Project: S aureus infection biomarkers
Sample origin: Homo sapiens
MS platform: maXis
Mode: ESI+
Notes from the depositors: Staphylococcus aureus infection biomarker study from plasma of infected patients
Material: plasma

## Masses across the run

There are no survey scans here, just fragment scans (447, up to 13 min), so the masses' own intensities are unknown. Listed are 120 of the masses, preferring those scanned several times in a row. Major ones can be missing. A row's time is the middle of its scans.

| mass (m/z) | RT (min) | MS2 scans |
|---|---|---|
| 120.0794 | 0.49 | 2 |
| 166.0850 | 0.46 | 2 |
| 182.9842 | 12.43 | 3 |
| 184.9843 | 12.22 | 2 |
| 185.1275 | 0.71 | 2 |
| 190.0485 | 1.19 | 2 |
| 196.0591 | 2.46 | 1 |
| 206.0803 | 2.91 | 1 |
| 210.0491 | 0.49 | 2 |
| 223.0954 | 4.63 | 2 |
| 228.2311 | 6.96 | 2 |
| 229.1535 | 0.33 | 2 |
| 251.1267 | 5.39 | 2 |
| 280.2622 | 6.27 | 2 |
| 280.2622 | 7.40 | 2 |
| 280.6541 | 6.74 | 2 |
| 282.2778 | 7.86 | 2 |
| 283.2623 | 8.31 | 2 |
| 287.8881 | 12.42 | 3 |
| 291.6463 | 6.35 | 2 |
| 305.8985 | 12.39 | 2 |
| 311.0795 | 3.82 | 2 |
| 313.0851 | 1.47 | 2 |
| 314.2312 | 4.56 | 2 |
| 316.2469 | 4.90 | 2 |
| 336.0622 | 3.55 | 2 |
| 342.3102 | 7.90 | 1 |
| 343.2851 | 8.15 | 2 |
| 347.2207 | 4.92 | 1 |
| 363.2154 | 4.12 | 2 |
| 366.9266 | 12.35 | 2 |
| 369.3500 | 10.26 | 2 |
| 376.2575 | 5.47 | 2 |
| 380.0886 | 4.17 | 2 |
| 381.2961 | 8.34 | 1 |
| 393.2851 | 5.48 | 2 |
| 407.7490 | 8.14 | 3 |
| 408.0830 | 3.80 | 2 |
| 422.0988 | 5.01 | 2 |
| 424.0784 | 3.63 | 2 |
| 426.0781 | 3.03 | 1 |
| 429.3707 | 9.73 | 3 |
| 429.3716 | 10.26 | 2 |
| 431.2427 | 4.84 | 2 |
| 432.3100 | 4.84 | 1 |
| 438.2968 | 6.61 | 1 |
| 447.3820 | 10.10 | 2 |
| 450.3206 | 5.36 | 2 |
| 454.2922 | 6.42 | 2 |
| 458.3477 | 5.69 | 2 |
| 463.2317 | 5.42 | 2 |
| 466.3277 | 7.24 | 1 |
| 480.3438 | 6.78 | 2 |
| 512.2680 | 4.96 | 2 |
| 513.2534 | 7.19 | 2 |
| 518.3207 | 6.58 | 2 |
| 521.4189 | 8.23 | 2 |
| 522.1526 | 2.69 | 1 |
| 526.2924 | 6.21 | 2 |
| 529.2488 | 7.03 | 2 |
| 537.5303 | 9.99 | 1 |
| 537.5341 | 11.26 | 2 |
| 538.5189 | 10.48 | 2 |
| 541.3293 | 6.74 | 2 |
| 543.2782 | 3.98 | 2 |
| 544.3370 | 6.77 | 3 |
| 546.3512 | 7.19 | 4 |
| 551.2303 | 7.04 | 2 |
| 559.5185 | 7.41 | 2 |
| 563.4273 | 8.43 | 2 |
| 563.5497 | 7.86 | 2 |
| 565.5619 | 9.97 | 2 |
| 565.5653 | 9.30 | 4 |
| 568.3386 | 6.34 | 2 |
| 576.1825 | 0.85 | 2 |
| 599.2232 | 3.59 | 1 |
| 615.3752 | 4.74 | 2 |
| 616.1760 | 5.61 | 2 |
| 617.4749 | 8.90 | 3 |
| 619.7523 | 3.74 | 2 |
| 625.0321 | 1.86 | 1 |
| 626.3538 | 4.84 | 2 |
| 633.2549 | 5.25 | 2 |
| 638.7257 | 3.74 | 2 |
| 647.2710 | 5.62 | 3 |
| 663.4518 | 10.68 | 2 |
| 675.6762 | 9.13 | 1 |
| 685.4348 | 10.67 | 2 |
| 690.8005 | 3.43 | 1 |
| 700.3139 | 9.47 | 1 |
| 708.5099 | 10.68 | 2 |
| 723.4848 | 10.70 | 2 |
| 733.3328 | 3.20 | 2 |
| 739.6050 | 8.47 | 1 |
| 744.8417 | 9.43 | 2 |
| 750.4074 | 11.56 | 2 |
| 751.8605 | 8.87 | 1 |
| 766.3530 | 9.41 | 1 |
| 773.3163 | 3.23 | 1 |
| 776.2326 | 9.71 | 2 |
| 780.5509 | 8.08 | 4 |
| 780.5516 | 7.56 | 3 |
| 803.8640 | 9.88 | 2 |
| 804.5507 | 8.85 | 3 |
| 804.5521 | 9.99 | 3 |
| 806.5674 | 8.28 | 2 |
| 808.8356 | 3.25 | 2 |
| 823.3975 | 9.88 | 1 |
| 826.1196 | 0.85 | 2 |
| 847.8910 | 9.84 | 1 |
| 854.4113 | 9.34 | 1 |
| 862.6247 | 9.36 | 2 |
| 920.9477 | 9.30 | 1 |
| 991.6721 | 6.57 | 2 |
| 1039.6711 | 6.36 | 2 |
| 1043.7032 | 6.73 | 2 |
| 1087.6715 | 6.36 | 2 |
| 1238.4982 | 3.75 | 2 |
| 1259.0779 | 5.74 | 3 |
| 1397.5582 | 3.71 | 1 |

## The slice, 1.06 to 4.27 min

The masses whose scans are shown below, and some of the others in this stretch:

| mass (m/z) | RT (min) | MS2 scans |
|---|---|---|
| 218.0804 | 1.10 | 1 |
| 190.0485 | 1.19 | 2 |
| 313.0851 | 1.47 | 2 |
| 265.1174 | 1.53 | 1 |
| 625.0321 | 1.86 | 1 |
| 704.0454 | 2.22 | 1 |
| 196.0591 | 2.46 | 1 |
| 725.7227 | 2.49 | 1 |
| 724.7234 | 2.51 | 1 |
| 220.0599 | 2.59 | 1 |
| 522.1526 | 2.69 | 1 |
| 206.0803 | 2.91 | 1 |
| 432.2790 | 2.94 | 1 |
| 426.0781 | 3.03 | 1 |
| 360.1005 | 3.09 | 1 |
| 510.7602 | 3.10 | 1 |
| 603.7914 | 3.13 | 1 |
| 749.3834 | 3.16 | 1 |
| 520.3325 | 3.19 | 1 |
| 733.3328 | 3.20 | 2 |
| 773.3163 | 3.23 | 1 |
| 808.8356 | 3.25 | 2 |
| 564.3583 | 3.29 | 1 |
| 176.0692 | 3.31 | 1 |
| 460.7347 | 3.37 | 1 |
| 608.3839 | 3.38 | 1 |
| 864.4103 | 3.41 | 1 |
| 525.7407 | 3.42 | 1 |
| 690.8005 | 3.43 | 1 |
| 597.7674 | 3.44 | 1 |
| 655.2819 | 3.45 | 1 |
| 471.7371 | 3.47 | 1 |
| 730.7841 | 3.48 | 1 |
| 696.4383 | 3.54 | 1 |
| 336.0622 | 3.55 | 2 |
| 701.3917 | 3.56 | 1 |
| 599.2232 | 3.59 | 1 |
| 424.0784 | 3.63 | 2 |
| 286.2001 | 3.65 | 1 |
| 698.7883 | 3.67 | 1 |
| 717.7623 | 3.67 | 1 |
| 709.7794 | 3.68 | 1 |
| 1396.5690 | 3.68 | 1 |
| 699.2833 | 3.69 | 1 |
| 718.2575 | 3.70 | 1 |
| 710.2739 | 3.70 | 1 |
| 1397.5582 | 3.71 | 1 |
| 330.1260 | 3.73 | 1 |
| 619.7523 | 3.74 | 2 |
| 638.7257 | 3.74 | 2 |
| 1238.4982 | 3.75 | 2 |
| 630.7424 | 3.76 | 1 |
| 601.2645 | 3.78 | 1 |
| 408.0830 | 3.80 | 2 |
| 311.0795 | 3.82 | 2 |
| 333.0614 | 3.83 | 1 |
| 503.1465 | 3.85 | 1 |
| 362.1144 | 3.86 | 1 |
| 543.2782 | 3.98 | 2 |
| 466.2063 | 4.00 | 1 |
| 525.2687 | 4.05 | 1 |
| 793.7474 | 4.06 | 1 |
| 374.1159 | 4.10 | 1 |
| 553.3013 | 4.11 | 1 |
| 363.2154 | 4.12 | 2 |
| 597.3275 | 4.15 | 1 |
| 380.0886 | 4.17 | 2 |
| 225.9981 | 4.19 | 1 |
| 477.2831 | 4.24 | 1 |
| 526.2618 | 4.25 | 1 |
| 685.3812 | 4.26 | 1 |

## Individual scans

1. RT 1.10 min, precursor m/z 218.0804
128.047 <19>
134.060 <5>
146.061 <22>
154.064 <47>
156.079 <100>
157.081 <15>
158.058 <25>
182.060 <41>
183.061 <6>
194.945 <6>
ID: [M+H]+ of C12H11NO3; best candidate, uncertain: 3-hydroxy-3-quinolin-2-ylpropanoic acid, O=C(O)CC(O)c1ccc2ccccc2n1.
Peak formulas, by exact mass:
- 182.060: C12H8NO+ loss of 2 H2O
- 158.058: C10H8NO+ loss of C2H4O2
- 156.079: C11H10N+ loss of CH2O3
- 154.064: C11H8N+ loss of CH2O2 + H2O
- 134.060: C8H8NO+ loss of C4H4O2
Chance of each structure for C12H11NO3 [M+H]+:
- 3-hydroxy-3-quinolin-2-ylpropanoic acid, O=C(O)CC(O)c1ccc2ccccc2n1 (68%)
- not listed (32%)

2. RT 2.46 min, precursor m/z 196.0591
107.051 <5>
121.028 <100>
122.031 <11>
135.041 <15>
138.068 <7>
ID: Precursor loses C2H5NO2 to 121.028. Formula candidates: C9H10NO4+ 0.45. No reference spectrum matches.

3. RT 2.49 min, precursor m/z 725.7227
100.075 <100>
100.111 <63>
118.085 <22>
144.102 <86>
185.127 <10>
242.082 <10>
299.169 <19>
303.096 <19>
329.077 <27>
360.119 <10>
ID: By mass alone: 144.102 C7H14NO2+, 118.085 C5H12NO2+, 100.111 C6H14N+. No formula scored well. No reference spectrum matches.

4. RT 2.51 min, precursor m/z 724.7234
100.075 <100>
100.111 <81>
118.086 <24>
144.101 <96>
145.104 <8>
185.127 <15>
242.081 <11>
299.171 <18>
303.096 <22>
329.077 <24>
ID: By mass alone: 118.086 C5H12NO2+, 100.111 C6H14N+. No formula scored well. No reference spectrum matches.

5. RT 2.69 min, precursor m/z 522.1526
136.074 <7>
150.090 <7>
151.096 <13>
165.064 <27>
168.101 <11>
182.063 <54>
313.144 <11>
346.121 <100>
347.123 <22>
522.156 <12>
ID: C23H28N3O9S+; most likely C23H27N3O9S as [M+H]+. No structure assigned. Likely class: Organooxygen compounds.
Peak formulas, by exact mass:
- 522.156: precursor
- 182.063: C9H12NOS+
- 168.101: C9H14NO2+
- 165.064: C8H9N2O2+
- 151.096: C6H15O4+
- 150.090: C9H12NO+

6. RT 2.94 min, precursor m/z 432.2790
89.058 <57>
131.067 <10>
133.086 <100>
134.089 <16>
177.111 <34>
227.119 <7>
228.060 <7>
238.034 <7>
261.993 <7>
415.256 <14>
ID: [M+NH4]+ of C18H38O10; best candidate, uncertain: Nonaethylene glycol, OCCOCCOCCOCCOCCOCCOCCOCCOCCO. This ion alone may not settle the call.
Peak formulas, by exact mass:
- 177.111: C8H17O4+
- 133.086: C6H13O3+
- 89.058: C4H9O2+

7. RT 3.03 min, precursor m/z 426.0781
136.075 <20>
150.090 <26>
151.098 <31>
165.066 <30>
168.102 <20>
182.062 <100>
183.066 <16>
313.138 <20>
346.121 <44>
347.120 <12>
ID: C17H20N3O6S2+; most likely C17H19N3O6S2 as [M+H]+. No structure assigned.
Peak formulas, by exact mass:
- 347.120: C17H19N2O6+ loss of HNS2
- 346.121: C17H20N3O3S+ loss of SO3
- 313.138: C17H19N3O3+•
- 182.062: C9H12NOS+
- 168.102: C9H14NO2+
- 151.098: C9H13NO+•
- 150.090: C9H12NO+
- 136.075: C8H10NO+

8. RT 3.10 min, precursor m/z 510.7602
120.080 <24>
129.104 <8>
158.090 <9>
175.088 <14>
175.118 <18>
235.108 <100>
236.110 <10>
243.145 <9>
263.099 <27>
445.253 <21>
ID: By mass alone: 120.080 C8H10N+. Often a marker: 120.080 (phenylalanine immonium); isomers are possible. No formula scored well. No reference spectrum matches.

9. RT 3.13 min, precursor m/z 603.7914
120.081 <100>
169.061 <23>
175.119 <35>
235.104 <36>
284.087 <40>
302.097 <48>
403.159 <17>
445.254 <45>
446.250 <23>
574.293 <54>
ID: By mass alone: 120.081 C8H10N+. Often a marker: 120.081 (phenylalanine immonium); isomers are possible. No formula scored well. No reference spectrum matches.

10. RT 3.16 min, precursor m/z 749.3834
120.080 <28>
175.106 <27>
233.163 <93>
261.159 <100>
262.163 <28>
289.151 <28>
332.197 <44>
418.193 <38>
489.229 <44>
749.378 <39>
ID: C34H53N8O11+; most likely C34H52N8O11 as [M+H]+. No structure assigned.
Peak formulas, by exact mass:
- 749.378: precursor
- 418.193: C21H28N3O6+
- 261.159: C15H21N2O2+
- 233.163: C14H21N2O+
- 175.106: C7H15N2O3+
- 120.080: C8H10N+

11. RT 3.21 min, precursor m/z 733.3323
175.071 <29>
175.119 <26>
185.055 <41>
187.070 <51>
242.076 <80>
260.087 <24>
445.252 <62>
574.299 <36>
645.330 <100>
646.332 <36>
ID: No formula scored well. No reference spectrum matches.

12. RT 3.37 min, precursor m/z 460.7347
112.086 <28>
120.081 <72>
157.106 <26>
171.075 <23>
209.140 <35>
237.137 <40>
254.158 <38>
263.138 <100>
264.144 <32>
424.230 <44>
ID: By mass alone: 171.075 C7H11N2O3+, 120.081 C8H10N+. Often a marker: 120.081 (phenylalanine immonium); isomers are possible. No formula scored well. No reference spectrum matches.

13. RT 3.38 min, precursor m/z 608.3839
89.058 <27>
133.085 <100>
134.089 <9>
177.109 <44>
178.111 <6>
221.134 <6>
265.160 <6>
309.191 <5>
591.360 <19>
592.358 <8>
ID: Likely HO-PEG13-OH, OCCOCCOCCOCCOCCOCCOCCOCCOCCOCCOCCOCCOCCO (C26H54O14, [M+NH4]+). Likely class: Organooxygen compounds. A better scan would help confirm this.
Peak formulas, by exact mass:
- 133.085: C6H13O3+
- 89.058: C4H9O2+
Chance of each structure for C26H54O14 [M+NH4]+:
- HO-PEG13-OH, OCCOCCOCCOCCOCCOCCOCCOCCOCCOCCOCCOCCOCCO (79%)
- not listed (21%)

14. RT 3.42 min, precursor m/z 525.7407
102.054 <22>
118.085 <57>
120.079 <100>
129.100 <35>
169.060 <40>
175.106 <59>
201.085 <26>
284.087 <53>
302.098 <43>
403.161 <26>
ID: By mass alone: 169.060 C7H9N2O3+, 118.085 C5H12NO2+, 102.054 C4H8NO2+. No formula scored well. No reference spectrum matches.

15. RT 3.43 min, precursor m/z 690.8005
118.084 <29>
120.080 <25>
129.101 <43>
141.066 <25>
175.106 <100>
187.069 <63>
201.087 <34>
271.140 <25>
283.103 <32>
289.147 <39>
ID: By mass alone: 120.080 C8H10N+. Often a marker: 120.080 (phenylalanine immonium); isomers are possible. No formula scored well. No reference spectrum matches.

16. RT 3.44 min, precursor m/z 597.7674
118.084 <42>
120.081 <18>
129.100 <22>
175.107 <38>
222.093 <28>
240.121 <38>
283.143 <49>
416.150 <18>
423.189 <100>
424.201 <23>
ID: By mass alone: 120.081 C8H10N+, 118.084 C5H12NO2+. Often a marker: 120.081 (phenylalanine immonium); isomers are possible. No formula scored well. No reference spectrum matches.

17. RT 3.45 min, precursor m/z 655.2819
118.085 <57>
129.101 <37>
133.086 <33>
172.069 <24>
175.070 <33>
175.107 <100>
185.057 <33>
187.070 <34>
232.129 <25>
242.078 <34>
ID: By mass alone: 133.086 C6H13O3+, 118.085 C5H12NO2+. Often a marker: 133.086 (polyethylene glycol unit); isomers are possible. No formula scored well. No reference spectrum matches.

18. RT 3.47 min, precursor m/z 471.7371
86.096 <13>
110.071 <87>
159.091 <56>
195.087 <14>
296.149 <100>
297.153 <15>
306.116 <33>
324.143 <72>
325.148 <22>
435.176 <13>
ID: By mass alone: 159.091 C10H11N2+, 86.096 C5H12N+. Often a marker: 159.091 (tryptophan immonium); isomers are possible. No formula scored well. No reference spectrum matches.

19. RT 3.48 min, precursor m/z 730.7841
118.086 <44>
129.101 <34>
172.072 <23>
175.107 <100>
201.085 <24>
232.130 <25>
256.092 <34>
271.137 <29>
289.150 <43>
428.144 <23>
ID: By mass alone: 118.086 C5H12NO2+. No formula scored well. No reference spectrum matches.

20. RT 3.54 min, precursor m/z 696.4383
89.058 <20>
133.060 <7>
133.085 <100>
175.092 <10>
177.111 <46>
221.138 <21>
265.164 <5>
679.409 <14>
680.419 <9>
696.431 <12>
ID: [M+NH4]+ of C30H62O16; best candidate, uncertain: HO-PEG15-OH, OCCOCCOCCOCCOCCOCCOCCOCCOCCOCCOCCOCCOCCOCCOCCO. Likely class: Organooxygen compounds.
Peak formulas, by exact mass:
- 696.431: precursor
- 679.409: C30H63O16+ loss of NH3
- 265.164: C12H25O6+
- 221.138: C10H21O5+
- 177.111: C8H17O4+
- 133.085: C6H13O3+
- 89.058: C4H9O2+
Chance of each structure for C30H62O16 [M+NH4]+:
- HO-PEG15-OH, OCCOCCOCCOCCOCCOCCOCCOCCOCCOCCOCCOCCOCCOCCOCCO (70%)
- not listed (30%)

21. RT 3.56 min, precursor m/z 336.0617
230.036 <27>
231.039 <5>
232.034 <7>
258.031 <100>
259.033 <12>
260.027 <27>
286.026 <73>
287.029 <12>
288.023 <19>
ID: [M+H]+ of C16H14ClNO5; best candidate, uncertain: COC(=O)c1c(C)nc(CO)c(C(=O)O)c1-c1ccccc1Cl. Likely class: Benzene and substituted derivatives.
Peak formulas, by exact mass:
- 286.026: C15H9ClNO3+
- 258.031: C14H9ClNO2+ loss of C2H6O3
- 230.036: C13H9ClNO+
Chance of each structure for C16H14ClNO5 [M+H]+:
- COC(=O)c1c(C)nc(CO)c(C(=O)O)c1-c1ccccc1Cl (52%)
- COC(=O)c1c(CO)nc(C)c(C(=O)O)c1-c1ccccc1Cl (in silico) (6%)
- not listed (42%)

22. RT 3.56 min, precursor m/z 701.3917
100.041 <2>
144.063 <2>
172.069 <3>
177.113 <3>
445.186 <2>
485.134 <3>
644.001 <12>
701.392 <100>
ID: Comes out with scan 20, and together they fit one molecule, C30H62O16, as [M+NH4]+ there and [M+Na]+ here. The ion is then C30H62NaO16+.

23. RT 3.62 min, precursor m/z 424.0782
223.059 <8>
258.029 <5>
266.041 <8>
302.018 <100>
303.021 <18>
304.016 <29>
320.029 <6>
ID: Tentatively CCOC(=O)c1c(COCC(=O)O)nc(CO)c(C(=O)O)c1-c1ccccc1Cl or a related isomer (C19H18ClNO8, [M+H]+). Likely class: Benzene and substituted derivatives.
Peak formulas, by exact mass:
- 320.029: C15H11ClNO5+
- 302.018: C15H9ClNO4+
- 266.041: C9H13ClNO6+
- 258.029: C14H9ClNO2+
- 223.059: C11H11O5+
Chance of each structure for C19H18ClNO8 [M+H]+:
- CCOC(=O)c1c(COCC(=O)O)nc(CO)c(C(=O)O)c1-c1ccccc1Cl (27%)
- CCOC(=O)c1c(COCC(=O)O)nc(C)c(C(=O)O)c1-c1c(O)cccc1Cl (in silico) (4%)
- not listed (69%)

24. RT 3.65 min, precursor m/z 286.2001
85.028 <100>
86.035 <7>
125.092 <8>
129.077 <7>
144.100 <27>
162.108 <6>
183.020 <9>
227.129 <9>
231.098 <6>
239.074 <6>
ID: Composition C15H28NO4+; not identified further. Likely class: Fatty Acyls. A better scan would help confirm this.
Peak formulas, by exact mass:
- 85.028: C4H5O2+

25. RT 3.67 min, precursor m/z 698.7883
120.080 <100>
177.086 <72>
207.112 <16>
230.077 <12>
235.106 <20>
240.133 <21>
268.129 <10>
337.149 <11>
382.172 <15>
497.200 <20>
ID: By mass alone: 120.080 C8H10N+. Often a marker: 120.080 (phenylalanine immonium); isomers are possible. No formula scored well. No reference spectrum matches.

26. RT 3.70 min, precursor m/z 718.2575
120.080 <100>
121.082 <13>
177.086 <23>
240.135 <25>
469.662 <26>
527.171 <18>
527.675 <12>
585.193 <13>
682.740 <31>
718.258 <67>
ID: By mass alone: 120.080 C8H10N+. Often a marker: 120.080 (phenylalanine immonium); isomers are possible. No formula scored well. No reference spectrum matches.

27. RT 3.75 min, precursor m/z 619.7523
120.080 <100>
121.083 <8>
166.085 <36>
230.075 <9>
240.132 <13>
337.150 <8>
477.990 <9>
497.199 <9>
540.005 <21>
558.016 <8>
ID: Likely inorganic or metal-containing ion. A better scan would help confirm this.

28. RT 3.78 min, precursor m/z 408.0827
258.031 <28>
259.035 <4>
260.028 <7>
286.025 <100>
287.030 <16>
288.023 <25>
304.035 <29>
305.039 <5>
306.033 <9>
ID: [M+H]+ of C19H18ClNO7; best candidate, uncertain: CCOC(=O)c1c(COCC(=O)O)nc(C)c(C(=O)O)c1-c1ccccc1Cl. Likely class: Benzene and substituted derivatives.
Peak formulas, by exact mass:
- 304.035: C15H11ClNO4+
- 288.023: C14H8O7+•
- 286.025: C15H9ClNO3+
- 258.031: C14H9ClNO2+
Chance of each structure for C19H18ClNO7 [M+H]+:
- CCOC(=O)c1c(COCC(=O)O)nc(C)c(C(=O)O)c1-c1ccccc1Cl (50%)
- not listed (50%)

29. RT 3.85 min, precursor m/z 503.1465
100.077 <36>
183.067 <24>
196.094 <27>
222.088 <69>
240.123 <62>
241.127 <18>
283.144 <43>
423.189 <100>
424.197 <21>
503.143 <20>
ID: Tentatively COc1cc(OS(=O)(=O)O)ccc1OCCNCC(O)COc1cccc2[nH]c3ccccc3c12 or a related isomer (C24H26N2O8S, [M+H]+).
Peak formulas, by exact mass:
- 503.143: precursor
- 423.189: C24H27N2O5+ loss of SO3
- 283.144: C17H19N2O2+
- 240.123: C12H18NO4+
- 222.088: C12H14O4+•
- 183.067: C6H15O4S+
Chance of each structure for C24H26N2O8S [M+H]+:
- COc1cc(OS(=O)(=O)O)ccc1OCCNCC(O)COc1cccc2[nH]c3ccccc3c12 (31%)
- COc1ccc(OS(=O)(=O)O)cc1OCCNCC(O)COc1cccc2[nH]c3ccccc3c12 (19%)
- not listed (50%)

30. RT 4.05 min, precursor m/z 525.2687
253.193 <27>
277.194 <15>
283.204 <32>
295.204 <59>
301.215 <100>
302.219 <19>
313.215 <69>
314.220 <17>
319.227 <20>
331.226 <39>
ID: C27H41O10+; most likely C27H40O10 as [M+H]+. No structure assigned. Likely class: Steroids and steroid derivatives.
Peak formulas, by exact mass:
- 331.226: C21H31O3+
- 313.215: C21H29O2+
- 301.215: C20H29O2+
- 295.204: C21H27O+
- 283.204: C20H27O+
- 277.194: C21H25+
- 253.193: C19H25+
Chance of each structure for C27H40O10 [M+H]+:
- CC12CC(=O)C3C(CCC4CC(O)CCC43C)C1CCC2C(=O)COC1OC(C(=O)O)C(O)C(O)C1O (8%)
- CC12CC(=O)C3C(CCC4CC(OC5OC(C(=O)O)C(O)C(O)C5O)CCC43C)C1CCC2C(=O)CO (7%)
- CC12CCC(=O)CC1CCC1C2CCC2(C)C1CCC2(O)C(=O)COC1OC(C(=O)O)C(O)C(O)C1O (in silico) (3%)
- not listed (82%)

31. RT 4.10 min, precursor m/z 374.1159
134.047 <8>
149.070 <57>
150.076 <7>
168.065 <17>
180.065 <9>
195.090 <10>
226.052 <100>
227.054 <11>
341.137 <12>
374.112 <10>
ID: Likely COC(=O)c1cnc(CSc2nc3ccc(OC)cc3[nH]2)c(C)c1OC (C18H19N3O4S, [M+H]+). Likely class: Benzimidazoles.
Peak formulas, by exact mass:
- 374.112: precursor
- 226.052: C10H12NO3S+
- 195.090: C13H11N2+
- 180.065: C9H10NO3+
- 168.065: C8H10NO3+
- 149.070: C8H9N2O+
Chance of each structure for C18H19N3O4S [M+H]+:
- COC(=O)c1cnc(CSc2nc3ccc(OC)cc3[nH]2)c(C)c1OC (74%)
- not listed (26%)

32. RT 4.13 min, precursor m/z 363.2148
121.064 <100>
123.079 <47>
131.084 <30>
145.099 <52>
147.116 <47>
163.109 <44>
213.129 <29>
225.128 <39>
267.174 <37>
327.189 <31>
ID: Likely Hydrocortisone, CC12CCC(=O)C=C1CCC1C2C(O)CC2(C)C1CCC2(O)C(=O)CO (C21H30O5, [M+H]+). Likely class: Steroids and steroid derivatives.
Peak formulas, by exact mass:
- 267.174: C19H23O+
- 147.116: C11H15+
- 131.084: C10H11+
- 123.079: C8H11O+
- 121.064: C8H9O+
Chance of each structure for C21H30O5 [M+H]+:
- Hydrocortisone, CC12CCC(=O)C=C1CCC1C2C(O)CC2(C)C1CCC2(O)C(=O)CO (72%)
- CC12CCC(=O)C=C1CCC1(O)C2CCC2(C)C1CCC2(O)C(=O)CO (4%)
- not listed (24%)

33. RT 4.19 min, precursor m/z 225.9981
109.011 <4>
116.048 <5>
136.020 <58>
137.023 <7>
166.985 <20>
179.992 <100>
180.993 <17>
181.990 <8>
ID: Best ion formula, uncertain: C9H8NO2S2+. The call may need more than this one scan.
Peak formulas, by exact mass:
- 179.992: C8H6NS2+ loss of CH2O2
- 166.985: C7H5NS2+•
- 136.020: C7H6NS+ loss of C2H2O2S
- 109.011: C6H5S+
Chance of each structure for C9H7NO2S2 [M+H]+:
- 2-(1,3-benzothiazol-2-ylsulfanyl)acetic acid, O=C(O)CSc1nc2ccccc2s1 (39%)
- not listed (61%)

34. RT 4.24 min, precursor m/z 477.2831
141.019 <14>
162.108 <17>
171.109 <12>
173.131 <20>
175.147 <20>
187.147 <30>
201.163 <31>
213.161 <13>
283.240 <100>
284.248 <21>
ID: Best ion formula, uncertain: C27H41O7+.
Peak formulas, by exact mass:
- 284.248: C21H32+•
- 283.240: C21H31+
- 213.161: C16H21+
- 201.163: C15H21+
- 187.147: C14H19+
- 175.147: C13H19+
- 173.131: C13H17+

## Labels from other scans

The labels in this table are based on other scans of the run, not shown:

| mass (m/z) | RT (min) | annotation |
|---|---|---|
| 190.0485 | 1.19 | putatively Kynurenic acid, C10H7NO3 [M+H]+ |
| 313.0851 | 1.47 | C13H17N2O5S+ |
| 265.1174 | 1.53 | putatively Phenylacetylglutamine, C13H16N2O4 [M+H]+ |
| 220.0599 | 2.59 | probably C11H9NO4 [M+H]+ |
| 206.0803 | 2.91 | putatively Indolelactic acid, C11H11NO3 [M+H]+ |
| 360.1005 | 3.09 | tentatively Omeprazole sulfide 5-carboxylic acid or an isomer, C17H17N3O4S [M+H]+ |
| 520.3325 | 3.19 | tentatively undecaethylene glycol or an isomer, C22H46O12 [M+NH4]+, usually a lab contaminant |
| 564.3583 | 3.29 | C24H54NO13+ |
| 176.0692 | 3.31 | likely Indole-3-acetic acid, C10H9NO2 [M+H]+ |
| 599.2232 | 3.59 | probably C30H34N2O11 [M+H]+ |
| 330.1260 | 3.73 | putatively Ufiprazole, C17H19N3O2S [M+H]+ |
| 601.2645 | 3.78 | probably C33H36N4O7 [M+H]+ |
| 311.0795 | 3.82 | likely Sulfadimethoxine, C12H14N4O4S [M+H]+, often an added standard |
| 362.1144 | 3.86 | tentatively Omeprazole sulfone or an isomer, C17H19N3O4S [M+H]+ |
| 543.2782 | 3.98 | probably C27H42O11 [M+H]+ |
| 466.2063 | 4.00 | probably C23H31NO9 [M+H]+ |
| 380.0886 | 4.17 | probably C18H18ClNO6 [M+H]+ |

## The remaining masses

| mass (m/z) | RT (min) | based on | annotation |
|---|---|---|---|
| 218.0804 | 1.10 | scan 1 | tentatively 3-hydroxy-3-quinolin-2-ylpropanoic acid, C12H11NO3 [M+H]+ |
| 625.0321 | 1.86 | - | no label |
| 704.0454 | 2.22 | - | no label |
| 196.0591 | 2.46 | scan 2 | no label |
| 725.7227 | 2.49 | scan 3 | no label |
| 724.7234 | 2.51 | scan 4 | no label |
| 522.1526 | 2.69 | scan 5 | probably C23H27N3O9S [M+H]+ |
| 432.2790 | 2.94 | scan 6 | tentatively Nonaethylene glycol, C18H38O10 [M+NH4]+, usually a lab contaminant |
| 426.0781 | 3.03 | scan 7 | probably C17H19N3O6S2 [M+H]+ |
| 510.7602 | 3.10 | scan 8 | no label |
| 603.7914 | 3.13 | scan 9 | no label |
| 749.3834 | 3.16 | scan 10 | probably C34H52N8O11 [M+H]+ |
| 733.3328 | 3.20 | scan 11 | no label |
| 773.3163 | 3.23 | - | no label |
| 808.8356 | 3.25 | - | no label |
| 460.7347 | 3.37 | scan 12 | no label |
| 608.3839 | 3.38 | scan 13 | likely HO-PEG13-OH, C26H54O14 [M+NH4]+, usually a lab contaminant |
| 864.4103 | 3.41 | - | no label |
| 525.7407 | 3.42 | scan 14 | no label |
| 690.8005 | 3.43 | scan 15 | no label |
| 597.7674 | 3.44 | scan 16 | no label |
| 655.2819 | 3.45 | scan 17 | no label |
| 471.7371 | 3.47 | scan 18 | no label |
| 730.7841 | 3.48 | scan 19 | no label |
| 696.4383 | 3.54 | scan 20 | tentatively HO-PEG15-OH, C30H62O16 [M+NH4]+, usually a lab contaminant |
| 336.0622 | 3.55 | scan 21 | tentatively COC(=O)c1c(C)nc(CO)c(C(=O)O)c1-c1ccccc1Cl, C16H14ClNO5 [M+H]+ |
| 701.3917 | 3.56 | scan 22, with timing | probably [M+Na]+ of the molecule that gives 696.4383 (tentatively HO-PEG15-OH), usually a lab contaminant |
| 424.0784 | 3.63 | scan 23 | tentatively CCOC(=O)c1c(COCC(=O)O)nc(CO)c(C(=O)O)c1-c1ccccc1Cl or an isomer, C19H18ClNO8 [M+H]+ |
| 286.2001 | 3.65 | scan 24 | probably C15H28NO4+ |
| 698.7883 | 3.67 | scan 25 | no label |
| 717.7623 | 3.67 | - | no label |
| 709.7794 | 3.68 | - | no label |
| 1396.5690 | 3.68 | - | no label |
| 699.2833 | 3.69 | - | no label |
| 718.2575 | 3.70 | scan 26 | no label |
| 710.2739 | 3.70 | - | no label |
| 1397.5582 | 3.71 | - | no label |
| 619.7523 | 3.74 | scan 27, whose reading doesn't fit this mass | no label |
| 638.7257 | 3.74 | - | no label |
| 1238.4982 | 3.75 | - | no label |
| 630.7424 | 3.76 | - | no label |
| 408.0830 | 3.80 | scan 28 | tentatively CCOC(=O)c1c(COCC(=O)O)nc(C)c(C(=O)O)c1-c1ccccc1Cl, C19H18ClNO7 [M+H]+ |
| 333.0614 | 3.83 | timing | probably [M+Na]+ of the molecule that gives 311.0795 (likely Sulfadimethoxine), often an added standard |
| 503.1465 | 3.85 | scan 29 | tentatively COc1cc(OS(=O)(=O)O)ccc1OCCNCC(O)COc1cccc2[nH]c3ccccc3c12 or an isomer, C24H26N2O8S [M+H]+ |
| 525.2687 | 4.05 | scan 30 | probably C27H40O10 [M+H]+ |
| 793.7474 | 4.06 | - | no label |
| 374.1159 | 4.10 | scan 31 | likely COC(=O)c1cnc(CSc2nc3ccc(OC)cc3[nH]2)c(C)c1OC, C18H19N3O4S [M+H]+ |
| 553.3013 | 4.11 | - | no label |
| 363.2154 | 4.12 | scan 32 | likely Hydrocortisone, C21H30O5 [M+H]+ |
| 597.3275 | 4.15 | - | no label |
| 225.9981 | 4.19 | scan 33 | tentatively C9H8NO2S2+ |
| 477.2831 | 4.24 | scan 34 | tentatively C27H41O7+ |
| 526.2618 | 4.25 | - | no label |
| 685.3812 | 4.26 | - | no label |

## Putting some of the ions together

- At 3.54 min, 2 masses probably come from one molecule, tentatively HO-PEG15-OH (C30H62O16), usually a lab contaminant: 696.4383 [M+NH4]+ and 701.3917 [M+Na]+.
- At 3.82 min, 2 masses probably come from one molecule, likely Sulfadimethoxine (C12H14N4O4S), often an added standard: 311.0795 [M+H]+ and 333.0614 [M+Na]+.